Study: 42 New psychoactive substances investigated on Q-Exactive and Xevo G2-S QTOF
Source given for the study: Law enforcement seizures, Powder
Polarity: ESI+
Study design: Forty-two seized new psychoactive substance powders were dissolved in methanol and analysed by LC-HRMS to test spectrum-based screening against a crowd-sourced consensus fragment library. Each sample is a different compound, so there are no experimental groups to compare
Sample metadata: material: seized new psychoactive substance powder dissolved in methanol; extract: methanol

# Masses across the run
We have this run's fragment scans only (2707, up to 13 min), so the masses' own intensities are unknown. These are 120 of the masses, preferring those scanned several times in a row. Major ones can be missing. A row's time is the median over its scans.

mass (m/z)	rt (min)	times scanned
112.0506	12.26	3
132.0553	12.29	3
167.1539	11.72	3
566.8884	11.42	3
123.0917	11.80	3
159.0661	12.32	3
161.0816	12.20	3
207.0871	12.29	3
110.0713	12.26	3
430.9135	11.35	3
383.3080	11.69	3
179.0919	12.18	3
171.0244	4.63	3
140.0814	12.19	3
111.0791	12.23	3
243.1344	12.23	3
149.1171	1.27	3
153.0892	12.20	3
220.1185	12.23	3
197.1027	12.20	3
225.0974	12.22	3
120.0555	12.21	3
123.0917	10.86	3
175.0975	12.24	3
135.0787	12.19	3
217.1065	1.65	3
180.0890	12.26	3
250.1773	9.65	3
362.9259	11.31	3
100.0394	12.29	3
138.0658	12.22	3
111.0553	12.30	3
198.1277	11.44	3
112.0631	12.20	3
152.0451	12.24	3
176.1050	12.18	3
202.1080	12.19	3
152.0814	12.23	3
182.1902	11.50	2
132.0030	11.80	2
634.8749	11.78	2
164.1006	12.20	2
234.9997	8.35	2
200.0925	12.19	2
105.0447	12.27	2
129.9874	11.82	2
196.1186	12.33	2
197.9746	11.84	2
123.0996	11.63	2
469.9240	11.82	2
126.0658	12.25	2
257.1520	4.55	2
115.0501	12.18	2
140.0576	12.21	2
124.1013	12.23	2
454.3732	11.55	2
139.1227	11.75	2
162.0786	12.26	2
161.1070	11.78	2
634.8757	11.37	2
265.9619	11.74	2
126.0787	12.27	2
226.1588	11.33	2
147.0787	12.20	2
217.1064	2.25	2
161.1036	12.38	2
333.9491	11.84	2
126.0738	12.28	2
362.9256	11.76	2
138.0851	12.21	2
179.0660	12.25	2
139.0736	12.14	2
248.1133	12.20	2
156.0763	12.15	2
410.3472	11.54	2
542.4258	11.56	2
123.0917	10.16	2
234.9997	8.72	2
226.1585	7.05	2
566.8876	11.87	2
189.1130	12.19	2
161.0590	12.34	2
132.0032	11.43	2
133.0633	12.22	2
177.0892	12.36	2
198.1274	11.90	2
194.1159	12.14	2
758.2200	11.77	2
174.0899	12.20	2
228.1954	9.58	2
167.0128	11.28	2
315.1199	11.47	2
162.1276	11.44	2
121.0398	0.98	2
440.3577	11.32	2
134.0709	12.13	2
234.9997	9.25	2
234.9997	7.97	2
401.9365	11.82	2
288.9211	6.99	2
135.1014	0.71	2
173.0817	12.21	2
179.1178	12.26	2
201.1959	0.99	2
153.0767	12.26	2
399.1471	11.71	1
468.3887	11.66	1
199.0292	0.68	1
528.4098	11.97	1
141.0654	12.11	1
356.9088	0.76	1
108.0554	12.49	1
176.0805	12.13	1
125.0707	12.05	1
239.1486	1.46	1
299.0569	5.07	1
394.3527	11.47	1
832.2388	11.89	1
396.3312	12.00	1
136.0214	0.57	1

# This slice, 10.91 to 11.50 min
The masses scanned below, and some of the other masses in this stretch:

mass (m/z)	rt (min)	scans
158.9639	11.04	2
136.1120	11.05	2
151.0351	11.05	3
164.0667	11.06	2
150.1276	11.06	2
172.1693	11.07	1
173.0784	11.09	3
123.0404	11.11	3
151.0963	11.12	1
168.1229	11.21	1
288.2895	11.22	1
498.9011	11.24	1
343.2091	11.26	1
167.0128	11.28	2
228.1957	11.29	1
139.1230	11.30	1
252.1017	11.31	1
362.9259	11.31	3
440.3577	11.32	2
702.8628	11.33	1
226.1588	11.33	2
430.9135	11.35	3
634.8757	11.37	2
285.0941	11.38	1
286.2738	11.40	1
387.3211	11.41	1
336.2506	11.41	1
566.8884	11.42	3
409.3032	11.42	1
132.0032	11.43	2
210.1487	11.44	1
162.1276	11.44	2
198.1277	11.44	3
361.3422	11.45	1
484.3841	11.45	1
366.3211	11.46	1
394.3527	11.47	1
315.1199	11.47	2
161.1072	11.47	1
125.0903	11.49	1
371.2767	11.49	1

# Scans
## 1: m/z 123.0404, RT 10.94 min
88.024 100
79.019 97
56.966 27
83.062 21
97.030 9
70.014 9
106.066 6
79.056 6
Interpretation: No confident match or formula.

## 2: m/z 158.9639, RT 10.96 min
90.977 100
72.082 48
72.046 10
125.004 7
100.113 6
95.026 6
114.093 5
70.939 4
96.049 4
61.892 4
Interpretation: Unassigned.

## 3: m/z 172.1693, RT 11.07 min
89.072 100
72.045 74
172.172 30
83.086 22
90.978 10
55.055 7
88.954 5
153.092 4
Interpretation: Likely formula C10H21NO ([M+H]+, ion C10H22NO+).

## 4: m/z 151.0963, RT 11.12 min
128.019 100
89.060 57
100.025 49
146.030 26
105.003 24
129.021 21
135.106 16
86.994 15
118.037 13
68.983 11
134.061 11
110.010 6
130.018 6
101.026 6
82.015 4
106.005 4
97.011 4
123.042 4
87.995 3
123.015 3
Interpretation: The ion is C6H15O4+.

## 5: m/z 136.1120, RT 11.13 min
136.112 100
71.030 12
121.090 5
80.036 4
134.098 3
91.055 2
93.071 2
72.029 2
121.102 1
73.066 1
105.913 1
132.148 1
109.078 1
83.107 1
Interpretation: The ion is C9H14N+.

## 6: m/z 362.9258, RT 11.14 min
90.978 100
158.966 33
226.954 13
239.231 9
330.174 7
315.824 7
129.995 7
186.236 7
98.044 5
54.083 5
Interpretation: Likely salt cluster ion. (p = 0.94)

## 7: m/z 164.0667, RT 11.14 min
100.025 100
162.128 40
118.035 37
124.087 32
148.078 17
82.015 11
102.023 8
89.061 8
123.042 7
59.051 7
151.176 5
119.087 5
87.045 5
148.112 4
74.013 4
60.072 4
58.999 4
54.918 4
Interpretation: Likely magnesium adduct ion: MgC6H10N3O+. This scan alone may not settle the call. (p = 0.84)

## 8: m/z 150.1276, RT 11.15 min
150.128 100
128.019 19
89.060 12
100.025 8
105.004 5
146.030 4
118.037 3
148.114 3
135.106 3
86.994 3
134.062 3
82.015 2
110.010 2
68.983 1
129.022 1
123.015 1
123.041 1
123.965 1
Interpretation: The ion is C10H16N+. This scan alone may not settle the call.

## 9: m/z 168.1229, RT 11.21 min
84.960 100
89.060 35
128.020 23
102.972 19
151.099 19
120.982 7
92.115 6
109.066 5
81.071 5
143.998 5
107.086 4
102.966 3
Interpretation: Likely formula C6H14O4 ([M+NH4]+, ion C6H18NO4+). Some main peaks are unassigned, so the spectrum may be mixed.

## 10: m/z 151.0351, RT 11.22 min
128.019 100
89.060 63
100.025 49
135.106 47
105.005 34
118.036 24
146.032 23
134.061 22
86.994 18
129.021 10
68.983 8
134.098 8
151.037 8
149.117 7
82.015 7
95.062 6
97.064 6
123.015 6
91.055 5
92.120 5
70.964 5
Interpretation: Likely magnesium adduct ion: MgC5H7N2O2+. This scan alone may not settle the call. (p = 0.77)

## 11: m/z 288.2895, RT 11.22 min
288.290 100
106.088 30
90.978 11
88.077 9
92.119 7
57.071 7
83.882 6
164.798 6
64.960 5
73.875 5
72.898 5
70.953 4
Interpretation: The ion is C17H38NO2+.

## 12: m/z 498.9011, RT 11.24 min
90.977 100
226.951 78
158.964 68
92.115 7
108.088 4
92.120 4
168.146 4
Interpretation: Likely salt cluster ion. (p = 0.96)

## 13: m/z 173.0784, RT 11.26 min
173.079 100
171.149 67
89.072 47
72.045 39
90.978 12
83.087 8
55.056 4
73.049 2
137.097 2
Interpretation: Tentative composition C6H14NaO4+. This ion alone may not settle the call. Some main peaks are unassigned, so the spectrum may be mixed.

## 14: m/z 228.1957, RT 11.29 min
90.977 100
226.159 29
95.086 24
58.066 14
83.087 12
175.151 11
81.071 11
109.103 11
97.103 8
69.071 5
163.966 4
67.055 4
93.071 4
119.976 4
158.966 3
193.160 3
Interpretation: The ion is C13H26NO2+. Some main peaks are unassigned, so the spectrum may be mixed.

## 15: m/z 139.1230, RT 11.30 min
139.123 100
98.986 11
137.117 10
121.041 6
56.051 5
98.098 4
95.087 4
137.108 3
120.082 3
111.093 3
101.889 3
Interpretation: The ion is C8H15N2+.

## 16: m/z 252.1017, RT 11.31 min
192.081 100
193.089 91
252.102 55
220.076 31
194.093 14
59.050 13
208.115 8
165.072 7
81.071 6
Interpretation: [M+H]+ of C16H13NO2; best candidate, uncertain: methyl benzo[b][1]benzazepine-11-carboxylate, COC(=O)N1c2ccccc2C=Cc2ccccc21. (p = 0.60).
Structure candidates for C16H13NO2 [M+H]+, most likely first: methyl benzo[b][1]benzazepine-11-carboxylate, COC(=O)N1c2ccccc2C=Cc2ccccc21: 0.60 | something else: 0.40
Assigned peaks: 59.050 C3H7O+ (C13H7NO lost) | 81.071 C6H9+ (C10H5NO2 lost) | 165.072 C13H9+ (C3H5NO2 lost) | 192.081 C14H10N+ (C2H4O2 lost) | 220.076 C15H10NO+ (CH4O lost) | 252.102 C16H14NO2+ precursor

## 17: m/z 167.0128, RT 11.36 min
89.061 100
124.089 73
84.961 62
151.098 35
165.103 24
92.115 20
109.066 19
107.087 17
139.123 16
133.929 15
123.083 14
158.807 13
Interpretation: Likely calcium adduct ion: CaC5H7N2O2+. This scan alone may not settle the call. (p = 0.87)

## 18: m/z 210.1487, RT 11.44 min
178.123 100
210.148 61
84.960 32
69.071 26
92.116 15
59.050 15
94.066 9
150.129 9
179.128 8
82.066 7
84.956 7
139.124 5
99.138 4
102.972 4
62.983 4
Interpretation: Likely formula C12H19NO2 ([M+H]+, ion C12H20NO2+). (p = 0.99).
Assigned peaks: 59.050 C3H7O+ (C9H13NO lost) | 69.071 C5H9+ (C7H11NO2 lost) | 82.066 C5H8N+ (C7H12O2 lost) | 94.066 C6H8N+ (C6H12O2 lost) | 150.129 C10H16N+ (C2H4O2 lost) | 178.123 C11H16NO+ (CH4O lost) | 210.148 C12H20NO2+ precursor

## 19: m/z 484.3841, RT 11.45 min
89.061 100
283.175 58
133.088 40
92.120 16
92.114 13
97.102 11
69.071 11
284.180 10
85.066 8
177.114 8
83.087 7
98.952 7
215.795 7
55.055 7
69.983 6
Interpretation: Likely formula C24H50O8 ([M+NH4]+, ion C24H54NO8+). (p = 0.92).
Structure candidates for C24H50O8 [M+NH4]+, most likely first: OCCCCCCCCCCCCOCCOCCOCCOCCOCCOCCO: 0.26 | CCCCCCCCCCC(O)COCCOCCOCCOCCOCCOCCO: 0.06 | something else: 0.68
Assigned peaks: 55.055 C4H7+ | 69.071 C5H9+ | 83.087 C6H11+ | 85.066 C5H9O+ | 89.061 C4H9O2+ | 97.102 C7H13+ | 133.088 C6H13O3+ | 177.114 C8H17O4+ | 283.175 C12H27O7+

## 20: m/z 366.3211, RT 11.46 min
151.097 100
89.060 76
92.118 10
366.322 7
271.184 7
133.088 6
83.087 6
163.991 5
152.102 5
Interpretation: Small ions: 89.060 C4H9O2+, 83.087 C6H11+. Often a marker: 89.060 (polyethylene glycol unit); isomers are possible.

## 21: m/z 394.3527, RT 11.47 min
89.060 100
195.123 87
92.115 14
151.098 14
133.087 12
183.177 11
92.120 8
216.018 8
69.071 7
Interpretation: Likely formula C21H44O5 ([M+NH4]+, ion C21H48NO5+). (p = 0.95). Class: Organooxygen compounds.
Structure candidates for C21H44O5 [M+NH4]+, most likely first: 2-[2-[2-(2-tridecoxyethoxy)ethoxy]ethoxy]ethanol, CCCCCCCCCCCCCOCCOCCOCCOCCO: 0.13 | 2-[2-[2-(2-tridecan-7-yloxyethoxy)ethoxy]ethoxy]ethanol, CCCCCCC(CCCCCC)OCCOCCOCCOCCO: 0.06 | CCCCCCCCCCCC(C)OCCOCCOCCOCCO (in silico): 0.04 | something else: 0.77
Assigned peaks: 69.071 C5H9+ | 151.098 C6H15O4+ | 183.177 C12H23O+ | 195.123 C8H19O5+ (C13H29N lost)

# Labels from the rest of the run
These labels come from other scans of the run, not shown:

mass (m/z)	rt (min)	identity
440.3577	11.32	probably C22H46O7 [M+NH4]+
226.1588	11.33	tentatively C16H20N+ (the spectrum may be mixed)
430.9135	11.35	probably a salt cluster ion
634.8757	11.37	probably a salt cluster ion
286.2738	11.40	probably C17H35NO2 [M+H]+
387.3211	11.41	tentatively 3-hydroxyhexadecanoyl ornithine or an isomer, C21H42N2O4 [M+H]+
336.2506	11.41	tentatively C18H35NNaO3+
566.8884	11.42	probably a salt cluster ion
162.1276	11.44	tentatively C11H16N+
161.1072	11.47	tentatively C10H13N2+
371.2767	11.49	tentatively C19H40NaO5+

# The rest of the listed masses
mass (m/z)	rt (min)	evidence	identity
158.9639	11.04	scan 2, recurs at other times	unlabelled (perhaps background, or a peak's tail)
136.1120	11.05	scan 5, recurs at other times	probably C9H14N+ (perhaps background, or a peak's tail)
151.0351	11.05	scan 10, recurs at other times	probably a magnesium adduct ion (perhaps background, or a peak's tail)
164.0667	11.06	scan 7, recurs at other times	probably a magnesium adduct ion (perhaps background, or a peak's tail)
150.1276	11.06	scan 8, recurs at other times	probably C10H16N+ (perhaps background, or a peak's tail)
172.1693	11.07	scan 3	probably C10H21NO [M+H]+
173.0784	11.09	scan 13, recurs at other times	tentatively C6H14NaO4+ (the spectrum may be mixed) (perhaps background, or a peak's tail)
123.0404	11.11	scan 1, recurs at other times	unlabelled (perhaps background, or a peak's tail)
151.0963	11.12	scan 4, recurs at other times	probably C6H15O4+ (perhaps background, or a peak's tail)
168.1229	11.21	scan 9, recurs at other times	probably C6H14O4 [M+NH4]+ (the spectrum may be mixed) (perhaps background, or a peak's tail)
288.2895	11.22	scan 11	probably C17H38NO2+
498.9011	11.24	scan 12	probably a salt cluster ion
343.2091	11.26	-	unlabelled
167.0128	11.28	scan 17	probably a calcium adduct ion
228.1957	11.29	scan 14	probably C13H26NO2+ (the spectrum may be mixed)
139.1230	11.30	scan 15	probably C8H15N2+
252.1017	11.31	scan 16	tentatively methyl benzo[b][1]benzazepine-11-carboxylate, C16H13NO2 [M+H]+
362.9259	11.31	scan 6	probably a salt cluster ion
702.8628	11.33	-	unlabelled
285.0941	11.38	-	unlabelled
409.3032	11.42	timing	probably [M+Na]+ of the molecule that gives 387.3211 (tentatively 3-hydroxyhexadecanoyl ornithine or an isomer)
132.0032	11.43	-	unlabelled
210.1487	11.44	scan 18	probably C12H19NO2 [M+H]+
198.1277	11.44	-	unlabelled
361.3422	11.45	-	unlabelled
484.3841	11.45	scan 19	probably C24H50O8 [M+NH4]+
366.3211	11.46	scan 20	unlabelled
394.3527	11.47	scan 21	probably C21H44O5 [M+NH4]+
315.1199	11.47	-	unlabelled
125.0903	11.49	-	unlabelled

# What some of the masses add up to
- At 11.41 min, 2 masses probably come from one molecule, tentatively 3-hydroxyhexadecanoyl ornithine or an isomer (C21H42N2O4): 387.3211 [M+H]+ and 409.3032 [M+Na]+.